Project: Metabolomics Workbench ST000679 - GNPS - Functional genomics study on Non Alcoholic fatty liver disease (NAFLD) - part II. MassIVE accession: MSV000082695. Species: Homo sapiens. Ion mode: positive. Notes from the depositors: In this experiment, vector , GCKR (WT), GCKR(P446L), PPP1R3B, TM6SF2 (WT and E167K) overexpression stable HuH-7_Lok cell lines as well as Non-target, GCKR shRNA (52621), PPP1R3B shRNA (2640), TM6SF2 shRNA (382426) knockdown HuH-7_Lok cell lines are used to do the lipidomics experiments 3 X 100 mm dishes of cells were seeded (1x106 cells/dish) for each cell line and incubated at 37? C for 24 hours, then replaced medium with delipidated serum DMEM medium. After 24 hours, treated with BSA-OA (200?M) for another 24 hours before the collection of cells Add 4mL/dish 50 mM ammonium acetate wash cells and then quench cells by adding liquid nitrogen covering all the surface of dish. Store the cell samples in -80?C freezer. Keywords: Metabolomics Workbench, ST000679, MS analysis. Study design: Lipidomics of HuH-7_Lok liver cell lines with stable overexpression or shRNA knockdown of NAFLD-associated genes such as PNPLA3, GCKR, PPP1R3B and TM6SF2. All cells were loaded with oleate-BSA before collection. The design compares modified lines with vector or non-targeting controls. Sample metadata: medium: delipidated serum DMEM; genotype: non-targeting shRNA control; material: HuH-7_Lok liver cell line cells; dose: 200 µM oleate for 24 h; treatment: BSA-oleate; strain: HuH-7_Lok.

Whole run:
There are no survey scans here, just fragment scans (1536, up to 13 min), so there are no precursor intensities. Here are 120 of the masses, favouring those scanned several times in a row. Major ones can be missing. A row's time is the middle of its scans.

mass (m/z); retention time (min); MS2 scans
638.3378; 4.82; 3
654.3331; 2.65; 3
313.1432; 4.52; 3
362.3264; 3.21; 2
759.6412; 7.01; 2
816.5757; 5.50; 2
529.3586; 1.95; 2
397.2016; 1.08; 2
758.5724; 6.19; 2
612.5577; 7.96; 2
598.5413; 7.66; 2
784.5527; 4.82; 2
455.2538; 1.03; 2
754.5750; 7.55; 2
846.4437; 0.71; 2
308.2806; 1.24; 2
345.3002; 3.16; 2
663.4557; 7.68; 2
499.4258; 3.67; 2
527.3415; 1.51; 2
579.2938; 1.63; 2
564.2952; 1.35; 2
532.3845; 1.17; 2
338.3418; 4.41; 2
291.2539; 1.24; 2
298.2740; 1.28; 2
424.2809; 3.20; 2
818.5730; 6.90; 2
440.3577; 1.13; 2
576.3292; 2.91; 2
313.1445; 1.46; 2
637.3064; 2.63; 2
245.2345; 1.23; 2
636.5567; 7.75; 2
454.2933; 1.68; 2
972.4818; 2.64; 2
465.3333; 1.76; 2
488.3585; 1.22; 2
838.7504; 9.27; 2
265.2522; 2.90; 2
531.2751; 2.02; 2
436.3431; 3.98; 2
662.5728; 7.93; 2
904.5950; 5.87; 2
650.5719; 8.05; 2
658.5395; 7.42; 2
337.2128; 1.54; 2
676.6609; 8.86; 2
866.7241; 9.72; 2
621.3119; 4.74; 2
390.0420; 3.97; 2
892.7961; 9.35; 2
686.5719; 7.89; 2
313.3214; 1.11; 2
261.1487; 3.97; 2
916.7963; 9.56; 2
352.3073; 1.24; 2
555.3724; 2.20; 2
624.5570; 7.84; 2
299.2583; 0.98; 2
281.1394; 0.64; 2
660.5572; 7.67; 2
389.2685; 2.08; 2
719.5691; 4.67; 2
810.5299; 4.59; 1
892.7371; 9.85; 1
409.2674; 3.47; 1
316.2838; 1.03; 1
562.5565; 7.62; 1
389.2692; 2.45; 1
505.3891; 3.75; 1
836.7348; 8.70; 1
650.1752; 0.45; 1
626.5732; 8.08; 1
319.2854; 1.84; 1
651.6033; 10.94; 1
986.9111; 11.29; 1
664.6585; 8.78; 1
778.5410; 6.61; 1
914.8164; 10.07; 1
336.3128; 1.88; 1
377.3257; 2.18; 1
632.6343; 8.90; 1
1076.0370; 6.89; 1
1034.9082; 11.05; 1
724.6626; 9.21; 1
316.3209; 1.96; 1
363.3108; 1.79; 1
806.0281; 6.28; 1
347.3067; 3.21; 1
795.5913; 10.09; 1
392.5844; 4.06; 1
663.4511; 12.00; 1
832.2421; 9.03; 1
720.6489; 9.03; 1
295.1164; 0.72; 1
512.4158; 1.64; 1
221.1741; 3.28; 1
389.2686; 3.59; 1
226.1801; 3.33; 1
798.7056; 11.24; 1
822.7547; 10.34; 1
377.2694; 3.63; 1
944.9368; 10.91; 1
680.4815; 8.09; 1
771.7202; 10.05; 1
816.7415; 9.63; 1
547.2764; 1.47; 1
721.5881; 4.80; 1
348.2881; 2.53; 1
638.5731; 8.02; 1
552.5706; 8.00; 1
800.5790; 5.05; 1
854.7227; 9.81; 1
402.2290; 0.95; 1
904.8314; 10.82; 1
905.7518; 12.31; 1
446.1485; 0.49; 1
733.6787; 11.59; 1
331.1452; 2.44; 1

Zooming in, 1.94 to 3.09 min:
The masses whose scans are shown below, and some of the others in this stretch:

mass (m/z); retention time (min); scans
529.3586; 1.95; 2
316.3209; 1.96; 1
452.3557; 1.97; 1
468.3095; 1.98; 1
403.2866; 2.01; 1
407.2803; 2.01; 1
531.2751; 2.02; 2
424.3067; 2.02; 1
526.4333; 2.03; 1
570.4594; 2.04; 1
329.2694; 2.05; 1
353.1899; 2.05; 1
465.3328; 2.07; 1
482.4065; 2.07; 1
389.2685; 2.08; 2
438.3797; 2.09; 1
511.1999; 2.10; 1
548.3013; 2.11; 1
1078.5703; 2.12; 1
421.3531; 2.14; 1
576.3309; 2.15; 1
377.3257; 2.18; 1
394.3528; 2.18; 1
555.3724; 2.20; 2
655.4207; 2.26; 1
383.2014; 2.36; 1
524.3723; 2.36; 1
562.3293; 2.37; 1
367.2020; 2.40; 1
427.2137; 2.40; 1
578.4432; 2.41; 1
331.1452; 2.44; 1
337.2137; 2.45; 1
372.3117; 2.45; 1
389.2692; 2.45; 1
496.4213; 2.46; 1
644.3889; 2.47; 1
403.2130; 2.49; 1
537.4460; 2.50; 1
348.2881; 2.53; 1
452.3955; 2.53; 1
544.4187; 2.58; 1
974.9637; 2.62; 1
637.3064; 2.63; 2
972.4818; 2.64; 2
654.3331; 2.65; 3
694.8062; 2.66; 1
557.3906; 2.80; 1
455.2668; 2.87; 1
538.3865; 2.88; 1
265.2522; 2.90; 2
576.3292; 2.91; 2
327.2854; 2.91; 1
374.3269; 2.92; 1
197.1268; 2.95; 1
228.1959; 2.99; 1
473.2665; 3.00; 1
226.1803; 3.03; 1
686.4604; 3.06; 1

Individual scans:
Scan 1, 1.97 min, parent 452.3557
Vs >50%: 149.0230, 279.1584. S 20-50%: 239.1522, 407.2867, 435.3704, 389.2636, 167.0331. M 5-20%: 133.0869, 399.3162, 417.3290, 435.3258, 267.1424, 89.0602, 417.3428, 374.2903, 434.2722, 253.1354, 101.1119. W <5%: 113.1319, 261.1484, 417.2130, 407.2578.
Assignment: By mass alone: 133.0869 C6H13O3+, 89.0602 C4H9O2+.

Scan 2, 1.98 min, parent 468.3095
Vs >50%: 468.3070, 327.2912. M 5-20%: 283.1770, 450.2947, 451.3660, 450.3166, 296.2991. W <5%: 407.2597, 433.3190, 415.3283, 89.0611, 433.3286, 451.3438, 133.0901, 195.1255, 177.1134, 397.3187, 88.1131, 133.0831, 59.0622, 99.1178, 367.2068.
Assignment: Lipid: LPE 17:0 (C22H46NO7P, [M+H]+). Branching and the place of the chain on the backbone are not determined.
Annotated peaks: 327.2912 C20H39O3+ | 468.3070 C22H47NO7P+ (precursor)

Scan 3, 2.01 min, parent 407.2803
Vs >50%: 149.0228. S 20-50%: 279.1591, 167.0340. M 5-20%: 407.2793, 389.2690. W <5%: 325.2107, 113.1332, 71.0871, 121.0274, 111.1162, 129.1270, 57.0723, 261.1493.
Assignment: Ion formula C24H39O5+; adduct and structure open. Confidence 0.99.
Annotated peaks: 149.0228 C8H5O3+ | 167.0340 C8H7O4+ | 279.1591 C16H23O4+ | 389.2690 C24H37O4+ | 407.2793 C24H39O5+ (precursor)

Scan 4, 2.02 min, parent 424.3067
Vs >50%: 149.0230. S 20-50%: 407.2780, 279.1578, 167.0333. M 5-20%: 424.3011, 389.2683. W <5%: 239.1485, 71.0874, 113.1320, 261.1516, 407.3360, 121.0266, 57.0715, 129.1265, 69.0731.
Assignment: Likely formula C24H38O5 ([M+NH4]+, ion C24H42NO5+). Confidence 0.99.
Annotated peaks: 149.0230 C8H5O3+ | 167.0333 C8H7O4+ | 279.1578 C16H23O4+ | 389.2683 C24H37O4+ | 407.2780 C24H39O5+ | 424.3011 C24H42NO5+ (precursor)

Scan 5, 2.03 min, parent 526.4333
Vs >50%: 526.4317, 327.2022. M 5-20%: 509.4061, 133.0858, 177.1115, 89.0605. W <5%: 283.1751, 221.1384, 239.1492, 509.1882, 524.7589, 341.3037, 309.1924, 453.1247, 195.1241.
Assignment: Likely formula C27H56O8 ([M+NH4]+, ion C27H60NO8+). Confidence 0.92. Class: Organooxygen compounds.
Annotated peaks: 283.1751 C12H27O7+ | 327.2022 C14H31O8+ | 509.4061 C27H57O8+ | 526.4317 C27H60NO8+ (precursor)

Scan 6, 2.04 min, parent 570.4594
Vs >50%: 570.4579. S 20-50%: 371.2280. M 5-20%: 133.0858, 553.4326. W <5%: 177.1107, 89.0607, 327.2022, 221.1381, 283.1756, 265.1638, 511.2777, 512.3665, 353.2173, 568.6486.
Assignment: Likely formula C29H60O9 ([M+NH4]+, ion C29H64NO9+). Confidence 0.96.
Annotated peaks: 89.0607 C4H9O2+ | 133.0858 C6H13O3+ | 327.2022 C14H31O8+ | 371.2280 C16H35O9+ | 553.4326 C29H61O9+ | 570.4579 C29H64NO9+ (precursor)
Structure candidates for C29H60O9 [M+NH4]+, most likely first: CCCCCCCCCCCC(C)OCCOCCOCCOCCOCCOCCOCCOCCO: 0.23 | CCCCCCCCCCCCCOCCOCCOCCOCCOCCOCCOCCOCCO: 0.06 | CCCCCCC(CCCCCC)OCCOCCOCCOCCOCCOCCOCCOCCO (in silico): 0.03 | not listed: 0.68

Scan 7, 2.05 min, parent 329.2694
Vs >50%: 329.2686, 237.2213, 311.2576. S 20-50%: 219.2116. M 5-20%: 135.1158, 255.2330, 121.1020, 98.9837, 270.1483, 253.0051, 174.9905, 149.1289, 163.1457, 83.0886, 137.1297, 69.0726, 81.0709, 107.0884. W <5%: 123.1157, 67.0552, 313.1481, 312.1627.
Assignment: Likely formula C19H36O4 ([M+H]+, ion C19H37O4+). Confidence 0.95. Class: Glycerolipids.
Annotated peaks: 67.0552 C5H7+ | 81.0709 C6H9+ | 121.1020 C9H13+ | 135.1158 C10H15+ | 219.2116 C16H27+ | 237.2213 C16H29O+ | 255.2330 C16H31O2+ | 311.2576 C19H35O3+ | 329.2686 C19H37O4+ (precursor)

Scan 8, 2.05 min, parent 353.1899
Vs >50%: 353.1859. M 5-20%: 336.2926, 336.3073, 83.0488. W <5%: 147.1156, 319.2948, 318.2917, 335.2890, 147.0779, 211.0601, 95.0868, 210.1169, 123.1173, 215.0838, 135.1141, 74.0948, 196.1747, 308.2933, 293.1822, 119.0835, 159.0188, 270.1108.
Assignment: By mass alone: 123.1173 C9H15+.

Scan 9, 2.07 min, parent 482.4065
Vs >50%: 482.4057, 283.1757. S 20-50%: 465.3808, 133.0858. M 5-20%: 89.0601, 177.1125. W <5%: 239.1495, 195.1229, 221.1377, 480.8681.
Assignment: Likely formula C25H52O7 ([M+NH4]+, ion C25H56NO7+). Confidence 0.94.
Annotated peaks: 239.1495 C10H23O6+ | 283.1757 C12H27O7+ | 465.3808 C25H53O7+ | 482.4057 C25H56NO7+ (precursor)
Structure candidates for C25H52O7 [M+NH4]+, most likely first: CCCCCCCCCCCCCOCCOCCOCCOCCOCCOCCO: 0.22 | CCCCCCCCCCCC(C)OCCOCCOCCOCCOCCOCCO (in silico): 0.10 | not listed: 0.68

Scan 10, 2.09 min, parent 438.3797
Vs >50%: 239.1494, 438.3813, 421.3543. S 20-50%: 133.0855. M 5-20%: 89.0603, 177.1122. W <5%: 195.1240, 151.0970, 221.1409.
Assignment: Likely formula C23H48O6 ([M+NH4]+, ion C23H52NO6+). Confidence 0.98. Class: Organooxygen compounds.
Annotated peaks: 239.1494 C10H23O6+ | 421.3543 C23H49O6+ | 438.3813 C23H52NO6+ (precursor)
Structure candidates for C23H48O6 [M+NH4]+, most likely first: 2-[2-[2-[2-(2-tridecoxyethoxy)ethoxy]ethoxy]ethoxy]ethanol, CCCCCCCCCCCCCOCCOCCOCCOCCOCCO: 0.20 | CCCCCCCCCCCC(C)OCCOCCOCCOCCOCCO (in silico): 0.08 | CC(C)CC(C)CCCC(C)CCOCCOCCOCCOCCOCCO: 0.03 | not listed: 0.69

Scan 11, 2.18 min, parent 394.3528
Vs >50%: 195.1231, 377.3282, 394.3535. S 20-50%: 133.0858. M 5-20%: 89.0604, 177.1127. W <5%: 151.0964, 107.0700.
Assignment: Likely formula C21H44O5 ([M+NH4]+, ion C21H48NO5+). Confidence 0.95.
Annotated peaks: 151.0964 C6H15O4+ | 195.1231 C8H19O5+ | 377.3282 C21H45O5+ | 394.3535 C21H48NO5+ (precursor)
Structure candidates for C21H44O5 [M+NH4]+, most likely first: 2-[2-[2-(2-tridecoxyethoxy)ethoxy]ethoxy]ethanol, CCCCCCCCCCCCCOCCOCCOCCOCCO: 0.26 | 2-[2-[2-[2-(11-methyldodecoxy)ethoxy]ethoxy]ethoxy]ethanol, CC(C)CCCCCCCCCCOCCOCCOCCOCCO: 0.03 | not listed: 0.71

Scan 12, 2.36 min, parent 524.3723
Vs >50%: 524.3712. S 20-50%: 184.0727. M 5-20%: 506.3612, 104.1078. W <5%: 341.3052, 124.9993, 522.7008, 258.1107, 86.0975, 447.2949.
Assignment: [M+H]+ of LPC 18:0, C26H54NO7P (rule-based lipid annotation).
Annotated peaks: 104.1078 C5H14NO+ | 124.9993 C2H6O4P+ | 184.0727 C5H15NO4P+ | 341.3052 C21H41O3+ | 506.3612 C26H53NO6P+ | 524.3712 C26H55NO7P+ (precursor)

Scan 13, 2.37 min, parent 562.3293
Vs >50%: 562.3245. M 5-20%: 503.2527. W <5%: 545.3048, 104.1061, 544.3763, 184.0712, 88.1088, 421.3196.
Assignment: Elutes with scan 12, and together they fit one molecule, C26H54NO7P, as [M+H]+ there and [M+K]+ here. Going by this scan only: Mass differences fit NH3 to 545.3048. By mass alone: 104.1061 C5H14NO+. Ranked ion formulas (unconfirmed): C33H44N3O5+, score 0.13.

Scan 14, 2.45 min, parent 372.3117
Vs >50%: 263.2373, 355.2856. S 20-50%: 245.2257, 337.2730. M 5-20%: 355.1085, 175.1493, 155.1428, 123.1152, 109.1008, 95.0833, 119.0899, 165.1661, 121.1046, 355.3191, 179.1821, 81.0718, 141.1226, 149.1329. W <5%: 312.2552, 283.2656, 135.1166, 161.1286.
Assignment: Lipid MG 18:2 (C21H38O4, [M+NH4]+); chains and positions are not fixed. Confidence 0.95.
Annotated peaks: 109.1008 C8H13+ | 135.1166 C10H15+ | 149.1329 C11H17+ | 155.1428 C10H19O+ | 175.1493 C13H19+ | 245.2257 C18H29+ | 263.2373 C18H31O+ | 312.2552 C18H34NO3+ | 337.2730 C21H37O3+ | 355.2856 C21H39O4+

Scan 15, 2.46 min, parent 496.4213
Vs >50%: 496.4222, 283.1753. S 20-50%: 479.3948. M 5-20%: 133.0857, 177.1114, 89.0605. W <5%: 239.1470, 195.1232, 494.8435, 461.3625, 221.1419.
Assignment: Likely formula C26H54O7 ([M+NH4]+, ion C26H58NO7+). Confidence 0.99. Class: Organooxygen compounds.
Annotated peaks: 283.1753 C12H27O7+ | 479.3948 C26H55O7+ | 496.4222 C26H58NO7+ (precursor)

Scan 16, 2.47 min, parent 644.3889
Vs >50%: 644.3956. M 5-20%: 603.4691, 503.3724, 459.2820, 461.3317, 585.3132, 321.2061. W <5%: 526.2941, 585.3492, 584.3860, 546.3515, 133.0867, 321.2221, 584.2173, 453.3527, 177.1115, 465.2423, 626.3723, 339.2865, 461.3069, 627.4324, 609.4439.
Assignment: Mass differences fit C3H9N to 585.3132, C2H8NO4P to 503.3724. By mass alone: 133.0867 C6H13O3+.

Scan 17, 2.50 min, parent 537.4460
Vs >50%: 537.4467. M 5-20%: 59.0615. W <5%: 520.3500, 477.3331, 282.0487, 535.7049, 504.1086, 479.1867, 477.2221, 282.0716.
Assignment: Ion formula C28H61N2O7+; adduct and structure open. Another ion of the same compound would help confirm this. Confidence 0.93.
Annotated peaks: 59.0615 C2H7N2+ | 537.4467 C28H61N2O7+ (precursor)

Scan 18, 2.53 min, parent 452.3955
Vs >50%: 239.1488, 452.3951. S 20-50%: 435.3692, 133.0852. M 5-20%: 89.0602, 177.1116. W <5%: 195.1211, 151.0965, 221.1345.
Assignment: Likely formula C24H50O6 ([M+NH4]+, ion C24H54NO6+). Confidence 0.98. Class: Organooxygen compounds.
Annotated peaks: 239.1488 C10H23O6+ | 435.3692 C24H51O6+ | 452.3951 C24H54NO6+ (precursor)
Structure candidates for C24H50O6 [M+NH4]+, most likely first: CCCCCCCCCCCCCCOCCOCCOCCOCCOCCO: 0.43 | CCCCCCCCCCCCC(C)OCCOCCOCCOCCOCCO (in silico): 0.05 | not listed: 0.52

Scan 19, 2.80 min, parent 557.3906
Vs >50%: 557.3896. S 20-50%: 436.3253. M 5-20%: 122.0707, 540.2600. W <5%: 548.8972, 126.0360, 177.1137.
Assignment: Likely formula C32H53N4O2S ([M]+, ion C32H53N4O2S+). Confidence 0.94.
Annotated peaks: 122.0707 C6H8N3+ | 436.3253 C26H46NO2S+ | 557.3896 C32H53N4O2S+ (precursor)
Structure candidates for C32H53N4O2S [M]+, most likely first: CCCCCCCCC=CCCCCCCCCCC(=O)OCCc1sc[n+](Cc2cnc(C)nc2N)c1C (in silico): 0.12 | CCCCCCCCC=CCCCCCCCCCC(=O)Nc1nc(C)ncc1C[n+]1csc(CCO)c1C (in silico): 0.08 | not listed: 0.80

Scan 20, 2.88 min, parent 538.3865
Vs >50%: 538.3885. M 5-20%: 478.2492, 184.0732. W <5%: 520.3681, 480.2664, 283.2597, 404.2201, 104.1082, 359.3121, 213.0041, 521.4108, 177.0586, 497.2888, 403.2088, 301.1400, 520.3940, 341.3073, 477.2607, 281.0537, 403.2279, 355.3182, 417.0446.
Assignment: [M+H]+ of LPC 19:0, C27H56NO7P (rule-based lipid annotation). Branching and the place of the chain on the backbone are not determined.
Annotated peaks: 104.1082 C5H14NO+ | 184.0732 C5H15NO4P+ | 301.1400 C11H26O7P+ | 538.3885 C27H57NO7P+ (precursor)

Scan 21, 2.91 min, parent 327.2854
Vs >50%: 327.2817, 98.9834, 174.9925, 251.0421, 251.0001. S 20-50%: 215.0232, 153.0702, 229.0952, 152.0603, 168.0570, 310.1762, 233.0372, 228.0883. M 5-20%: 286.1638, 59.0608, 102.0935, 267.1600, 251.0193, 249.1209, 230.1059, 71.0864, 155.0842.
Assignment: By mass alone: 71.0864 C5H11+, 59.0608 C2H7N2+.

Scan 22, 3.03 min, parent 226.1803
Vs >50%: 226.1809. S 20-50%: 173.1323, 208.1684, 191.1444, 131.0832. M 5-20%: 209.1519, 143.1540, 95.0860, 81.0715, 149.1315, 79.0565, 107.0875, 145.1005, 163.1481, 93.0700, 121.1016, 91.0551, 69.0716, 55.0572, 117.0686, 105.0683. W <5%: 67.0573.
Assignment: Ion formula C13H24NO2+; adduct and structure open. Confidence 1.00.
Annotated peaks: 91.0551 C7H7+ | 93.0700 C7H9+ | 95.0860 C7H11+ | 121.1016 C9H13+ | 145.1005 C11H13+ | 149.1315 C11H17+ | 163.1481 C12H19+ | 173.1323 C13H17+ | 191.1444 C13H19O+ | 208.1684 C13H22NO+ | 226.1809 C13H24NO2+ (precursor)

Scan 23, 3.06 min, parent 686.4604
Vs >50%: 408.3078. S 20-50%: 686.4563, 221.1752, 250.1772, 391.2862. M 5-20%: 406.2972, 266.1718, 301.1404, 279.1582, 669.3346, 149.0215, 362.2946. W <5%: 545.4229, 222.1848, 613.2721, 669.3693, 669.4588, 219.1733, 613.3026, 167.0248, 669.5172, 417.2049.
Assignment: Ranked ion formulas (unconfirmed): C38H65NNaO8+, score 0.12.

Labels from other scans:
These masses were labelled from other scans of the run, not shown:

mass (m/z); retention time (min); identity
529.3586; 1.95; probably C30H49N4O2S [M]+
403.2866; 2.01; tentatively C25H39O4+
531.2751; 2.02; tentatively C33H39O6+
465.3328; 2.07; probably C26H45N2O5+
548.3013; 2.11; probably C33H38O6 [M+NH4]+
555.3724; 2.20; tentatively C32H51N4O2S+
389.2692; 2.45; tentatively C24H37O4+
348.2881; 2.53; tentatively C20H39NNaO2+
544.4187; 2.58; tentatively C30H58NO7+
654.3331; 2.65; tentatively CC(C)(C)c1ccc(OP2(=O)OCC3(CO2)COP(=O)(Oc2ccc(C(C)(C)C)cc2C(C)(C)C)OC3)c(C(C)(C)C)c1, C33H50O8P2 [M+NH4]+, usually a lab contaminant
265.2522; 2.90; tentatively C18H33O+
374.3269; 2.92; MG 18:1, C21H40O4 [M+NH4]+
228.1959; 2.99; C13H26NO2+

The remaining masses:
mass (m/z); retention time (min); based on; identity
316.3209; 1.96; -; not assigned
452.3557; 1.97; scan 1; not assigned
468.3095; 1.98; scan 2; LPE 17:0, C22H46NO7P [M+H]+
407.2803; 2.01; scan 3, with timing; probably [M+H]+ of the molecule that gives 424.3067 (C24H38O5)
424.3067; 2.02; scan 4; probably C24H38O5 [M+NH4]+
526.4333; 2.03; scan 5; probably C27H56O8 [M+NH4]+, in a PEG-type series, so probably a contaminant
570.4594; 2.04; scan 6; probably C29H60O9 [M+NH4]+, in a PEG-type series, so probably a contaminant
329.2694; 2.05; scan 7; probably C19H36O4 [M+H]+
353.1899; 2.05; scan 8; not assigned
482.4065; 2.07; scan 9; probably C25H52O7 [M+NH4]+, in a PEG-type series, so probably a contaminant
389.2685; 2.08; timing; probably [M+H-H2O]+ of the molecule that gives 424.3067 (C24H38O5)
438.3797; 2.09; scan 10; probably C23H48O6 [M+NH4]+, in a PEG-type series, so probably a contaminant
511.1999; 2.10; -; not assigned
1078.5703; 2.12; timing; probably [2M+NH4]+ of the molecule that gives 548.3013 (C33H38O6)
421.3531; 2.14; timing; probably [M+H]+ of the molecule that gives 438.3797 (C23H48O6), in a PEG-type series, so probably a contaminant
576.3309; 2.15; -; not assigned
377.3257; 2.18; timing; probably [M+H]+ of the molecule that gives 394.3528 (C21H44O5), in a PEG-type series, so probably a contaminant
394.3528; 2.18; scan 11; probably C21H44O5 [M+NH4]+, in a PEG-type series, so probably a contaminant
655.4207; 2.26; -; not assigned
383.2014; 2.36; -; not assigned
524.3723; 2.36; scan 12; LPC 18:0, C26H54NO7P [M+H]+
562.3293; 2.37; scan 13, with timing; probably [M+K]+ of the molecule that gives 524.3723 (LPC 18:0)
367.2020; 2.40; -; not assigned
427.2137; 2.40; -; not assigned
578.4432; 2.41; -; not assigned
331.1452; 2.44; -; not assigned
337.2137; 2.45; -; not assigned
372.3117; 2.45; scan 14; MG 18:2, C21H38O4 [M+NH4]+
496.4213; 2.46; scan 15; probably C26H54O7 [M+NH4]+, in a PEG-type series, so probably a contaminant
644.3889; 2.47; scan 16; not assigned
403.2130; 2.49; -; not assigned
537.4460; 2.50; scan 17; probably C28H61N2O7+
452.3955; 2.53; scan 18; probably C24H50O6 [M+NH4]+, in a PEG-type series, so probably a contaminant
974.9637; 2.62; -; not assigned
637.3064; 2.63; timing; probably [M+H]+ of the molecule that gives 654.3331 (C33H50O8P2), usually a lab contaminant
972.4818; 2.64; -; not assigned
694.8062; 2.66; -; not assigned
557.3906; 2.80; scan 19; probably C32H53N4O2S [M]+
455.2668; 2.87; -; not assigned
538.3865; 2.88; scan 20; LPC 19:0, C27H56NO7P [M+H]+
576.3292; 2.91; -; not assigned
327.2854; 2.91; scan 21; not assigned
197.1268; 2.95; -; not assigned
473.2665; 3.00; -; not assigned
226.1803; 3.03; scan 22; C13H24NO2+
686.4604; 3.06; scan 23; not assigned

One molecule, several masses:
- At 2.02 min, 3 masses probably come from one molecule, C24H38O5: 424.3067 [M+NH4]+, 407.2803 [M+H]+ and 389.2685 [M+H-H2O]+.
- At 2.09 min, 2 masses probably come from one molecule, C23H48O6, in a PEG-type series, so probably a contaminant: 438.3797 [M+NH4]+ and 421.3531 [M+H]+.
- At 2.11 min, 2 masses probably come from one molecule, C33H38O6: 548.3013 [M+NH4]+ and 1078.5703 [2M+NH4]+.
- At 2.18 min, 2 masses probably come from one molecule, C21H44O5, in a PEG-type series, so probably a contaminant: 394.3528 [M+NH4]+ and 377.3257 [M+H]+.
- At 2.36 min, 2 masses probably come from one molecule, LPC 18:0 (C26H54NO7P): 524.3723 [M+H]+ and 562.3293 [M+K]+.
- At 2.65 min, 2 masses probably come from one molecule, tentatively CC(C)(C)c1ccc(OP2(=O)OCC3(CO2)COP(=O)(Oc2ccc(C(C)(C)C)cc2C(C)(C)C)OC3)c(C(C)(C)C)c1 (C33H50O8P2), usually a lab contaminant: 654.3331 [M+NH4]+ and 637.3064 [M+H]+.